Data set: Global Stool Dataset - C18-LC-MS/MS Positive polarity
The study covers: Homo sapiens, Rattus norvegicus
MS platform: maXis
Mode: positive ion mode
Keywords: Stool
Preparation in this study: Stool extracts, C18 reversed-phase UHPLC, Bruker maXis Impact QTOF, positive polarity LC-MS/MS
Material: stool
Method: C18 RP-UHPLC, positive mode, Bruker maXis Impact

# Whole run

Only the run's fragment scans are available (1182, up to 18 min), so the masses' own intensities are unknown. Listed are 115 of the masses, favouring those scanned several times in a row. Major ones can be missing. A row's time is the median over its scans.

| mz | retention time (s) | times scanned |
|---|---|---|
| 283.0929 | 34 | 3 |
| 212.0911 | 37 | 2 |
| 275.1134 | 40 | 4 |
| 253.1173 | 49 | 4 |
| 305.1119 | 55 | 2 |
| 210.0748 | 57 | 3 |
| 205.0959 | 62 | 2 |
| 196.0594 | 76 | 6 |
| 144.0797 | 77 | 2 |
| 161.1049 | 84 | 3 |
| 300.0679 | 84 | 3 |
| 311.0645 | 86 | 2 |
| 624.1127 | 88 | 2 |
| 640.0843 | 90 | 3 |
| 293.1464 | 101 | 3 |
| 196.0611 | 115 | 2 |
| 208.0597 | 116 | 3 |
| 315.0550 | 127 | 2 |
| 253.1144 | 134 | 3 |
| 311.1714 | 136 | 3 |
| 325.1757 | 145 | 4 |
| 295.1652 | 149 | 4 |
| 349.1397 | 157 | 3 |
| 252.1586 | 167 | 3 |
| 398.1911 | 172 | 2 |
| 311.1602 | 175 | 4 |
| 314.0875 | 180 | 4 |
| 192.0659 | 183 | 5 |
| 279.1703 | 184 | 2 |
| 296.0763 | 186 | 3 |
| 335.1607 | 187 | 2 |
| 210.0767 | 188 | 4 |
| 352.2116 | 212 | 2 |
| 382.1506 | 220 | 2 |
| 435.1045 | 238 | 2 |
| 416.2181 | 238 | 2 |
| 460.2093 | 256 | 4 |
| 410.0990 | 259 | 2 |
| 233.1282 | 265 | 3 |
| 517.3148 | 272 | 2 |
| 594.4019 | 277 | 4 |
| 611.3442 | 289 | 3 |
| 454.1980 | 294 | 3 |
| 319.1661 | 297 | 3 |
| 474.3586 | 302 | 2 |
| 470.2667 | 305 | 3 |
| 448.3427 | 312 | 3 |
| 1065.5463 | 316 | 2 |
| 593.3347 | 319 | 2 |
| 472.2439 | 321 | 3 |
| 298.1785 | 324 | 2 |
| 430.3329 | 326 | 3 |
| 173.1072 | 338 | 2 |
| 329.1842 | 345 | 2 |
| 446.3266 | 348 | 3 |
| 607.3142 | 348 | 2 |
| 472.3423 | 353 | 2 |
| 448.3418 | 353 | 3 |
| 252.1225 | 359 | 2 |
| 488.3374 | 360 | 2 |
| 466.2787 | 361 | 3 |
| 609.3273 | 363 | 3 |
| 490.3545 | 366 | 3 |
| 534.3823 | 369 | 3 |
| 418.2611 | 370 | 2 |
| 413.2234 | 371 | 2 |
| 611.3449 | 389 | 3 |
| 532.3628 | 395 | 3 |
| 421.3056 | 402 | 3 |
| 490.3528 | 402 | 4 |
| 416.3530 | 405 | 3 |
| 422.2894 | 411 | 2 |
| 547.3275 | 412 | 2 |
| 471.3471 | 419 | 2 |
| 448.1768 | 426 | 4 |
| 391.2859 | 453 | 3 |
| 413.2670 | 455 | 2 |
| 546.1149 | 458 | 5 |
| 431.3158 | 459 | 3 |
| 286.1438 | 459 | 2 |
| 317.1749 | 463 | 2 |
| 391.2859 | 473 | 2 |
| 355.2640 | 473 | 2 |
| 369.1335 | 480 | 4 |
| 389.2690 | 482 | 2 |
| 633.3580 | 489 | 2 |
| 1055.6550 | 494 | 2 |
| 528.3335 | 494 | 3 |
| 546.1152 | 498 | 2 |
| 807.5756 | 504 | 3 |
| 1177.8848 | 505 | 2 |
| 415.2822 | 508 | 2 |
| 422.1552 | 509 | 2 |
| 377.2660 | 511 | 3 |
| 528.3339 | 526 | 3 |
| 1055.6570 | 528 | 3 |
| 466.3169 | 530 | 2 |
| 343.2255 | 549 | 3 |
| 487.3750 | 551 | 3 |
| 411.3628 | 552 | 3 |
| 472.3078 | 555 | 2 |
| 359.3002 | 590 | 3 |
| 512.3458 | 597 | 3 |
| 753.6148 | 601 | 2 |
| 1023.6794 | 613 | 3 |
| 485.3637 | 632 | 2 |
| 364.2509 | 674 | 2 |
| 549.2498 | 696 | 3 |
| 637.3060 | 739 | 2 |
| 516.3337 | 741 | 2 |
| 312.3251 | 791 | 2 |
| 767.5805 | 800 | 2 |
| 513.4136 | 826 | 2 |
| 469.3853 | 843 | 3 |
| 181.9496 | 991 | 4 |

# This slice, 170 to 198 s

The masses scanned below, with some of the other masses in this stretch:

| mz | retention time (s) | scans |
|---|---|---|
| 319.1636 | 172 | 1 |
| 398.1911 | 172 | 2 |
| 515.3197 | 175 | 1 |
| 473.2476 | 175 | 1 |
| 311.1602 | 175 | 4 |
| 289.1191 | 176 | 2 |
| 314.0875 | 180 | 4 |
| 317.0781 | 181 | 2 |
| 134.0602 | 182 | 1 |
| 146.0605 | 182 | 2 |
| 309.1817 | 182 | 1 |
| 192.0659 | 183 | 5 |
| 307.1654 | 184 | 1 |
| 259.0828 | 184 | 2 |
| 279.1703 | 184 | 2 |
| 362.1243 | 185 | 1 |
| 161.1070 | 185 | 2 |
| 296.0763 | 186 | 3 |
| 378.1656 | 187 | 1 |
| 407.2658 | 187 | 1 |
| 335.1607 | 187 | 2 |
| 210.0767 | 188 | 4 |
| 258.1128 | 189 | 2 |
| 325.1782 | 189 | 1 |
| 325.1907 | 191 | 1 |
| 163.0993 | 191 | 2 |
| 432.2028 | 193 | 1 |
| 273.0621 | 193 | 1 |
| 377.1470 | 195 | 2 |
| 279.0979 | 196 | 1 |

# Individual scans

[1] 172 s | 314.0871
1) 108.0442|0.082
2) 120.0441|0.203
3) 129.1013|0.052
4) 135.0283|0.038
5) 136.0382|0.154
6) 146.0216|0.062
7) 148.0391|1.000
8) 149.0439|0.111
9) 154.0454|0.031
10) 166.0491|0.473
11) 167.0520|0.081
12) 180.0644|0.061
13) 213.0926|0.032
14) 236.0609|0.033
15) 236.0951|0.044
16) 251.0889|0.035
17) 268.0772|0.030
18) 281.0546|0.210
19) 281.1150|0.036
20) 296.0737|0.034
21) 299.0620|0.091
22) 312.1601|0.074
Ion C13H16NO8+, likely [M+H]+ of C13H15NO8; structure open. (p = 0.95).
Peak assignments:
  m/z 108.0442 C6H6NO+
  m/z 120.0441 C7H6NO+
  m/z 136.0382 C7H6NO2+
  m/z 148.0391 C8H6NO2+
  m/z 166.0491 C8H8NO3+
  m/z 180.0644 C9H10NO3+
Candidates for C13H15NO8 [M+H]+, with the chance of each:
  CC(O)(CC(Nc1cc(C(=O)O)ccc1O)C(=O)O)C(=O)O, p=0.17
  O=CC(O)C(O)C(O)C(=O)CNc1c(O)cccc1C(=O)O (in silico), p=0.03
  other, p=0.80

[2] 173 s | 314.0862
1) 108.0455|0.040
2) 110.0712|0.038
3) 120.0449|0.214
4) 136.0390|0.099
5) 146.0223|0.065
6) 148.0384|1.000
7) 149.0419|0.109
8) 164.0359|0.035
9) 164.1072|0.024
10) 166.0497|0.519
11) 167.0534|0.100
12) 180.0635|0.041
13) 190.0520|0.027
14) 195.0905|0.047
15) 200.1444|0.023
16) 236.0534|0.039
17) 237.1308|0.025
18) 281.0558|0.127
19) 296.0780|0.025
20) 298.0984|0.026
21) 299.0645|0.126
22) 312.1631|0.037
Ion C13H16NO8+, likely [M+H]+ of C13H15NO8; structure open. (p = 0.94).
Peak assignments:
  m/z 120.0449 C7H6NO+
  m/z 136.0390 C7H6NO2+
  m/z 148.0384 C8H6NO2+
  m/z 166.0497 C8H8NO3+

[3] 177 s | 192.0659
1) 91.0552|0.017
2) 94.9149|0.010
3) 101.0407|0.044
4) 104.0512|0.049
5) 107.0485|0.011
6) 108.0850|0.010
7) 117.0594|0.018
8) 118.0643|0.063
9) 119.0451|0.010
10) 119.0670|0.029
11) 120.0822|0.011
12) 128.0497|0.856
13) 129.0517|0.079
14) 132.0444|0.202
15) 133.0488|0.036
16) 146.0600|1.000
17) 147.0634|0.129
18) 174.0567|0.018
C10H9NO3, seen as [M+H]+. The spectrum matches (2-oxo-2,3-dihydro-1H-indol-3-yl)acetic acid, O=C(O)CC1C(O)=Nc2ccccc21 (MSI level 2). The isomer 2-oxo-1,2,3,4-tetrahydroquinoline-4-carboxylic acid (O=C1CC(C(=O)O)c2ccccc2N1) fits about as well.
Peak assignments:
  m/z 91.0552 C7H7+
  m/z 118.0643 C8H8N+
  m/z 128.0497 C9H6N+
  m/z 132.0444 C8H6NO+
  m/z 146.0600 C9H8NO+

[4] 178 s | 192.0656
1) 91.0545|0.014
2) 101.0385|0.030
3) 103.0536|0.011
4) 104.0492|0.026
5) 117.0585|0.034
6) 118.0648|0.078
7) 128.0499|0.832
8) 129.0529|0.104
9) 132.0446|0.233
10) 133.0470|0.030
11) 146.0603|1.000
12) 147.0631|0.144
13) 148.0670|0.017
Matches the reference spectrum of (2-oxo-2,3-dihydro-1H-indol-3-yl)acetic acid. Formula C10H9NO3, ion [M+H]+, structure O=C(O)CC1C(O)=Nc2ccccc21.
Peak assignments:
  m/z 91.0545 C7H7+ benzyl/tropylium
  m/z 101.0385 C8H5+
  m/z 104.0492 C7H6N+
  m/z 118.0648 C8H8N+
  m/z 128.0499 C9H6N+
  m/z 132.0446 C8H6NO+
  m/z 146.0603 C9H8NO+

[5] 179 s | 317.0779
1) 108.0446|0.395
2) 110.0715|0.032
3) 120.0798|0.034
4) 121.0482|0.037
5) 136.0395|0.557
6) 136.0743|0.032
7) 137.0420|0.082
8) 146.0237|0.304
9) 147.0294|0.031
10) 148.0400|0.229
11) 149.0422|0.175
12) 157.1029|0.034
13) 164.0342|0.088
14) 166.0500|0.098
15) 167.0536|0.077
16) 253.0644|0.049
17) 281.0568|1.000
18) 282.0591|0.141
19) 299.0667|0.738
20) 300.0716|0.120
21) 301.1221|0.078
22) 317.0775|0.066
Ion C15H13N2O6+, likely [M+H]+ of C15H12N2O6; structure open. (p = 0.98).
Peak assignments:
  m/z 108.0446 C6H6NO+
  m/z 136.0395 C7H6NO2+
  m/z 148.0400 C8H6NO2+
  m/z 164.0342 C8H6NO3+
  m/z 166.0500 C8H8NO3+
  m/z 281.0568 C15H9N2O4+
  m/z 299.0667 C15H11N2O5+
  m/z 317.0775 C15H13N2O6+ precursor

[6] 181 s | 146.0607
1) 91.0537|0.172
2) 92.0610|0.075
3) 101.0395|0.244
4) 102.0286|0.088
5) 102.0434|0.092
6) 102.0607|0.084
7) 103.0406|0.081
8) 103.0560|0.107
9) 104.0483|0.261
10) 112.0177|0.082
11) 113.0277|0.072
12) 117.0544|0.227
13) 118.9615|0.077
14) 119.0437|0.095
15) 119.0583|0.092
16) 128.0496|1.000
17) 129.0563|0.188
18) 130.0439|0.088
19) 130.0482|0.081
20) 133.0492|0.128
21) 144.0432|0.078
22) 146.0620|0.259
Ion formula C9H8NO+; adduct and structure open. Possibly formed in the source. (p = 1.00).
Peak assignments:
  m/z 91.0537 C7H7+
  m/z 101.0395 C8H5+
  m/z 104.0483 C7H6N+
  m/z 128.0496 C9H6N+

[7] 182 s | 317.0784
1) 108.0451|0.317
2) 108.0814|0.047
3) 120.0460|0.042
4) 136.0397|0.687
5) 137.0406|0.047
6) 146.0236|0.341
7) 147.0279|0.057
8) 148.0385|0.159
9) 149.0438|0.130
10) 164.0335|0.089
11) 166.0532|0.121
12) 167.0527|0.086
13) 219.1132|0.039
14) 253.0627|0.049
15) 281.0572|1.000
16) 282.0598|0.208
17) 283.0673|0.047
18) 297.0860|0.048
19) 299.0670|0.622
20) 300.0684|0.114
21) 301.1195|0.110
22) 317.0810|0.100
Ion C15H13N2O6+, likely [M+H]+ of C15H12N2O6; structure open. (p = 0.97). Likely class: Benzene and substituted derivatives.
Peak assignments:
  m/z 108.0451 C6H6NO+
  m/z 136.0397 C7H6NO2+
  m/z 148.0385 C8H6NO2+
  m/z 164.0335 C8H6NO3+
  m/z 281.0572 C15H9N2O4+
  m/z 299.0670 C15H11N2O5+

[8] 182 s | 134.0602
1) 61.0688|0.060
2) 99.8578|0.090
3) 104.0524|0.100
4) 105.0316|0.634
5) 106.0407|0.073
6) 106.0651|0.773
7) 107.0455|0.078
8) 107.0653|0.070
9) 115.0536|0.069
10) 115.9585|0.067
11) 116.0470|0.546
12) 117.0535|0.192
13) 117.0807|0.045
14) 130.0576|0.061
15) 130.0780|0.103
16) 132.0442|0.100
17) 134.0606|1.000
Ion formula C8H8NO+; adduct and structure open. This scan alone may not settle the call.

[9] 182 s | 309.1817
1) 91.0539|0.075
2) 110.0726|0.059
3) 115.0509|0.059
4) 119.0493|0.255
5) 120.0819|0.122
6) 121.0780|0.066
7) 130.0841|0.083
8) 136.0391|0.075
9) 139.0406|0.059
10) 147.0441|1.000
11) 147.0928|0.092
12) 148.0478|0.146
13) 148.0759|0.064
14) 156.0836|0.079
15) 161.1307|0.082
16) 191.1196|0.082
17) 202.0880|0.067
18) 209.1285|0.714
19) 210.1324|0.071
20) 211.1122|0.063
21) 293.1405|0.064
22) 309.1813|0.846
Ion formula probably C16H25N2O4+. This scan alone may not settle the call. (p = 0.75).
Peak assignments:
  m/z 91.0539 C7H7+
  m/z 115.0509 C4H7N2O2+
  m/z 119.0493 C8H7O+
  m/z 136.0391 C7H6NO2+
  m/z 147.0441 C9H7O2+
  m/z 148.0759 C9H10NO+
  m/z 209.1285 C11H17N2O2+
  m/z 211.1122 C15H15O+
  m/z 309.1813 C16H25N2O4+ precursor

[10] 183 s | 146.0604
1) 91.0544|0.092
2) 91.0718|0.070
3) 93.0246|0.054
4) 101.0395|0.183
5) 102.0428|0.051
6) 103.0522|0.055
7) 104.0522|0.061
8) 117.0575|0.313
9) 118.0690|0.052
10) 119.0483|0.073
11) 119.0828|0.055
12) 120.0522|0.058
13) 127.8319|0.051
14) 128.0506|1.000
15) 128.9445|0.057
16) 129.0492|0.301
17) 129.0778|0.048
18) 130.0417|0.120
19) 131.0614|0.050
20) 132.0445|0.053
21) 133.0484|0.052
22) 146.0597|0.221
Ion formula C9H8NO+; adduct and structure open. This scan alone may not settle the call.

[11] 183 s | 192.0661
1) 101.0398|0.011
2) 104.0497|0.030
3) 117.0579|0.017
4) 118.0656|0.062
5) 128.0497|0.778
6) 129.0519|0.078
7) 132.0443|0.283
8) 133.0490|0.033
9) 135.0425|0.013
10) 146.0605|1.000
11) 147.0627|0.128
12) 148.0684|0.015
Neutral formula C10H9NO3 ([M+H]+); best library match (2-oxo-2,3-dihydro-1H-indol-3-yl)acetic acid, SMILES O=C(O)CC1C(O)=Nc2ccccc21.
Peak assignments:
  m/z 104.0497 C7H6N+
  m/z 118.0656 C8H8N+
  m/z 128.0497 C9H6N+
  m/z 132.0443 C8H6NO+
  m/z 146.0605 C9H8NO+

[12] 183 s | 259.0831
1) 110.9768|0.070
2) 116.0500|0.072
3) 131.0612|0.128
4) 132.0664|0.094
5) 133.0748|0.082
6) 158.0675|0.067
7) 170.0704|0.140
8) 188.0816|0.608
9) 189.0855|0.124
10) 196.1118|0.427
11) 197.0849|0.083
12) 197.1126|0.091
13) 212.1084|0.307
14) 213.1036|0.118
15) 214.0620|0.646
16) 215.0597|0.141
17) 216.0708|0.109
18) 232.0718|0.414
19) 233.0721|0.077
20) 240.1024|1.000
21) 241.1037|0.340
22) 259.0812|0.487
Ion formula probably C12H11N4O3+.

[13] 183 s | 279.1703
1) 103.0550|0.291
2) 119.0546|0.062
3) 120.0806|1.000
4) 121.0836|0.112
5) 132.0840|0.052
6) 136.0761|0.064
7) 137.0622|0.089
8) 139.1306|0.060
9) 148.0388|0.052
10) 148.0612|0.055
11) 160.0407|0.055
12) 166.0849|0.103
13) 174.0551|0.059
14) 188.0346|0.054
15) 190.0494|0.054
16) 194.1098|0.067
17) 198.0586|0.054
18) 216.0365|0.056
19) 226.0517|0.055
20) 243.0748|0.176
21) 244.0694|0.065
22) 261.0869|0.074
Ion C15H23N2O3+, likely [M+H]+ of C15H22N2O3; structure open. (p = 0.98). Likely class: Carboxylic acids and derivatives.
Peak assignments:
  m/z 103.0550 C8H7+
  m/z 120.0806 C8H10N+
  m/z 136.0761 C8H10NO+
  m/z 148.0388 C8H6NO2+
  m/z 166.0849 C9H12NO2+

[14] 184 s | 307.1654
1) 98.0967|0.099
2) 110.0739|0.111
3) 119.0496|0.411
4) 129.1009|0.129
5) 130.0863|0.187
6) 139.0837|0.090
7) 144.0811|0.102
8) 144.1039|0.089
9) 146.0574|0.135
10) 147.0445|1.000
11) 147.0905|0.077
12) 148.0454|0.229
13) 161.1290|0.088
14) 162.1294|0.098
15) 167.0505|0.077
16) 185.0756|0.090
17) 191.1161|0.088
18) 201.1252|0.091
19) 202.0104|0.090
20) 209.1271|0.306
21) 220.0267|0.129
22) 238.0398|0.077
Ion formula probably C16H23N2O4+. (p = 0.61).
Peak assignments:
  m/z 98.0967 C6H12N+
  m/z 119.0496 C8H7O+
  m/z 129.1009 C6H13N2O+
  m/z 130.0863 C6H12NO2+
  m/z 144.0811 C10H10N+
  m/z 147.0445 C9H7O2+
  m/z 147.0905 C9H11N2+
  m/z 161.1290 C7H17N2O2+
  m/z 191.1161 C11H15N2O+
  m/z 209.1271 C11H17N2O2+

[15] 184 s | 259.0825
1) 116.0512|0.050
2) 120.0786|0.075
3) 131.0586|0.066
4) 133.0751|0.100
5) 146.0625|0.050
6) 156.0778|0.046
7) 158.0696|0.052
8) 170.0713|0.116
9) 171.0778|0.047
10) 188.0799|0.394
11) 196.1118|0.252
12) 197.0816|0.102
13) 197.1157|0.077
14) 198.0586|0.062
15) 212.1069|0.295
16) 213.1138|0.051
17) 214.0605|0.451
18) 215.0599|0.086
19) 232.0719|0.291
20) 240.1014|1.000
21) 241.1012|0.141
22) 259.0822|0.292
Ion formula probably C12H11N4O3+.

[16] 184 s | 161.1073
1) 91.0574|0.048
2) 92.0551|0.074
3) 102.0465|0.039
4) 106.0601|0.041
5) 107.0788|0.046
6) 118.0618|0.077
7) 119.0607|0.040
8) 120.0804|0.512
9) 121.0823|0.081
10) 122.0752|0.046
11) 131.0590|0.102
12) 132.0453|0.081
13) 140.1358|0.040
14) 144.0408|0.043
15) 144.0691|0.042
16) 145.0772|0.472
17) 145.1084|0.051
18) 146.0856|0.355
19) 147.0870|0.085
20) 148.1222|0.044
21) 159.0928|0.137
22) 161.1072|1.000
Ion formula probably C10H13N2+.

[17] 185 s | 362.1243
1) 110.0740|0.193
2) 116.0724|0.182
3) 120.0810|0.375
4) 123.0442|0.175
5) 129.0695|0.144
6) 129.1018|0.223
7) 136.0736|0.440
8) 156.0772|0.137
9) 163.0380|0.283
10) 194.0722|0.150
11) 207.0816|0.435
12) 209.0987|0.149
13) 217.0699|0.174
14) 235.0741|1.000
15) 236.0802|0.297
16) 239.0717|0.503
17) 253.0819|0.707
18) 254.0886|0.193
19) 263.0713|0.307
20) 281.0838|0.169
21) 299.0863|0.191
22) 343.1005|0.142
Ion formula probably C18H20NO7+.

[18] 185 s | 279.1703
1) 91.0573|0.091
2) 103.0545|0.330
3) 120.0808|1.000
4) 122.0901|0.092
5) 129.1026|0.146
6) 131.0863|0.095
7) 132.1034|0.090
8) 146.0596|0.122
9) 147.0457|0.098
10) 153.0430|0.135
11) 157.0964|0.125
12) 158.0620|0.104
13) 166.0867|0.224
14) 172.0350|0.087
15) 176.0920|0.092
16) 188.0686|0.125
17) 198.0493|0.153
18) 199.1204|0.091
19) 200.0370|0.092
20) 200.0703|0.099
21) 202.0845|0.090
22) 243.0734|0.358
Ion C15H23N2O3+, likely [M+H]+ of C15H22N2O3; structure open. (p = 0.82). Likely class: Carboxylic acids and derivatives.
Peak assignments:
  m/z 103.0545 C8H7+
  m/z 120.0808 C8H10N+
  m/z 129.1026 C6H13N2O+
  m/z 131.0863 C10H11+
  m/z 146.0596 C9H8NO+
  m/z 157.0964 C7H13N2O2+
  m/z 166.0867 C9H12NO2+
  m/z 202.0845 C12H12NO2+

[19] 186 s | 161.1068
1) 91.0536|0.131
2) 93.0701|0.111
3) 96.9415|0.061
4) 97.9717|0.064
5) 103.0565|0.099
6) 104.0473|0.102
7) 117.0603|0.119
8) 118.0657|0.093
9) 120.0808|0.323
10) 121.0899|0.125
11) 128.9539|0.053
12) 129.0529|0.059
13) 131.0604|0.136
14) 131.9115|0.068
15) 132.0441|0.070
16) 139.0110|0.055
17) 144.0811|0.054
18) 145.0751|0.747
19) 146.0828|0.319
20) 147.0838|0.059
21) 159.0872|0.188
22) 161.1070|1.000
Ion formula C10H13N2+; adduct and structure open. (p = 0.98).
Peak assignments:
  m/z 91.0536 C7H7+
  m/z 93.0701 C7H9+
  m/z 118.0657 C8H8N+
  m/z 120.0808 C8H10N+
  m/z 131.0604 C8H7N2+
  m/z 144.0811 C10H10N+
  m/z 145.0751 C9H9N2+
  m/z 161.1070 C10H13N2+ precursor

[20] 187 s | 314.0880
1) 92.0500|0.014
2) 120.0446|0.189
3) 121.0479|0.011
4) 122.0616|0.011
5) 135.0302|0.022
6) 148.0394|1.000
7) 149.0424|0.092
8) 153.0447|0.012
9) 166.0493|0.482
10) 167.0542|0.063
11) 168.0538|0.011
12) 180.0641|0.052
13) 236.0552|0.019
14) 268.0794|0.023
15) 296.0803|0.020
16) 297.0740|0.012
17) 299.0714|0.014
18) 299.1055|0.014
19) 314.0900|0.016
Ion C13H16NO8+, likely [M+H]+ of C13H15NO8; structure open. (p = 0.99).
Peak assignments:
  m/z 120.0446 C7H6NO+
  m/z 148.0394 C8H6NO2+
  m/z 166.0493 C8H8NO3+
  m/z 180.0641 C9H10NO3+
  m/z 314.0900 C13H16NO8+ precursor

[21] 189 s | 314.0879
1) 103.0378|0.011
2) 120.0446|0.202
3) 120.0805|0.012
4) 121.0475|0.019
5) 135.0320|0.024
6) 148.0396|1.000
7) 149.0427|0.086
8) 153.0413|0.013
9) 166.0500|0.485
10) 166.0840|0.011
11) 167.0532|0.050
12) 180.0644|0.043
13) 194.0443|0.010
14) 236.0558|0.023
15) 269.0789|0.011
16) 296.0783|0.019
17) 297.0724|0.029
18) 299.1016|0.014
Ion C13H16NO8+, likely [M+H]+ of C13H15NO8; structure open. (p = 0.99).
Peak assignments:
  m/z 120.0446 C7H6NO+
  m/z 148.0396 C8H6NO2+
  m/z 166.0500 C8H8NO3+
  m/z 180.0644 C9H10NO3+

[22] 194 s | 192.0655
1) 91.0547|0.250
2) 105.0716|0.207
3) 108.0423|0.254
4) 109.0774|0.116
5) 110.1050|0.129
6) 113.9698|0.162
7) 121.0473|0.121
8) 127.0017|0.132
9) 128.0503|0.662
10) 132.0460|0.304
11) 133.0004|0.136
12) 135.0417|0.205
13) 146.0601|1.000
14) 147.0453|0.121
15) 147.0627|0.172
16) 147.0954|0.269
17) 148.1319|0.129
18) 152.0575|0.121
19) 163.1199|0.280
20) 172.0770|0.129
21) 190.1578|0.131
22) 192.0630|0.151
Ion C10H10NO3+, likely [M+H]+ of C10H9NO3; structure open. Much of the strong signal is not assigned to this ion.

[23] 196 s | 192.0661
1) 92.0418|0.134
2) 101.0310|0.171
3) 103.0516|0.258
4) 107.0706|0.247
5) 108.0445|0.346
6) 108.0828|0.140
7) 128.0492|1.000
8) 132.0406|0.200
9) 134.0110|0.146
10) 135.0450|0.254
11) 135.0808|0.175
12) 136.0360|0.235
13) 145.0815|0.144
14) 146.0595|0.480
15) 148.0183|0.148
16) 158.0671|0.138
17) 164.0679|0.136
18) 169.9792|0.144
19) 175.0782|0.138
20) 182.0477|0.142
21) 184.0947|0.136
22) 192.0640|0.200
Ion C10H10NO3+, likely [M+H]+ of C10H9NO3; structure open. Much of the strong signal is not assigned to this ion.

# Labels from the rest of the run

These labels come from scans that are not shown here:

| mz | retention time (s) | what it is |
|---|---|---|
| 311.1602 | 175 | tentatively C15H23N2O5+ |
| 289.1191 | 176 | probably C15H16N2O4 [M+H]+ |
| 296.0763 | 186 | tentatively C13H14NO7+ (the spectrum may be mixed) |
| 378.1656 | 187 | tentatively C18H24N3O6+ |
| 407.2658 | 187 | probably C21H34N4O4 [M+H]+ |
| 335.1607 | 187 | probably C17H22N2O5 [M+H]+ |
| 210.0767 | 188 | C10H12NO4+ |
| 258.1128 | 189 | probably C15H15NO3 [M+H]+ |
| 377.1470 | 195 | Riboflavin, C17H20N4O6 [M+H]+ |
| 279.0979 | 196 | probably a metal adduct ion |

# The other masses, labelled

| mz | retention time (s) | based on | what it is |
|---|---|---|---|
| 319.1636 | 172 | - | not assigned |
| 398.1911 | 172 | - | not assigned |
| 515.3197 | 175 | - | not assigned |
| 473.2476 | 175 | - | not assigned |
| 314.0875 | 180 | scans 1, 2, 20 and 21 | probably C13H15NO8 [M+H]+ |
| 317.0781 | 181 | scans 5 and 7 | probably C15H12N2O6 [M+H]+ |
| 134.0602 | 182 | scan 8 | probably C8H8NO+ |
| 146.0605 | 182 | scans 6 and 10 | C9H8NO+ |
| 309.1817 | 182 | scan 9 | tentatively C16H25N2O4+ |
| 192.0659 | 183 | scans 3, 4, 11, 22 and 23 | putatively (2-oxo-2,3-dihydro-1H-indol-3-yl)acetic acid or an isomer, C10H9NO3 [M+H]+ |
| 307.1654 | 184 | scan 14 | tentatively C16H23N2O4+ |
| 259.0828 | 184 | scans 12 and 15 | tentatively C12H11N4O3+ |
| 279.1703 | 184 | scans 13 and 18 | probably C15H22N2O3 [M+H]+ |
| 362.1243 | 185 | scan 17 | tentatively C18H20NO7+ |
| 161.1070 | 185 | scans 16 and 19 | tentatively C10H13N2+ |
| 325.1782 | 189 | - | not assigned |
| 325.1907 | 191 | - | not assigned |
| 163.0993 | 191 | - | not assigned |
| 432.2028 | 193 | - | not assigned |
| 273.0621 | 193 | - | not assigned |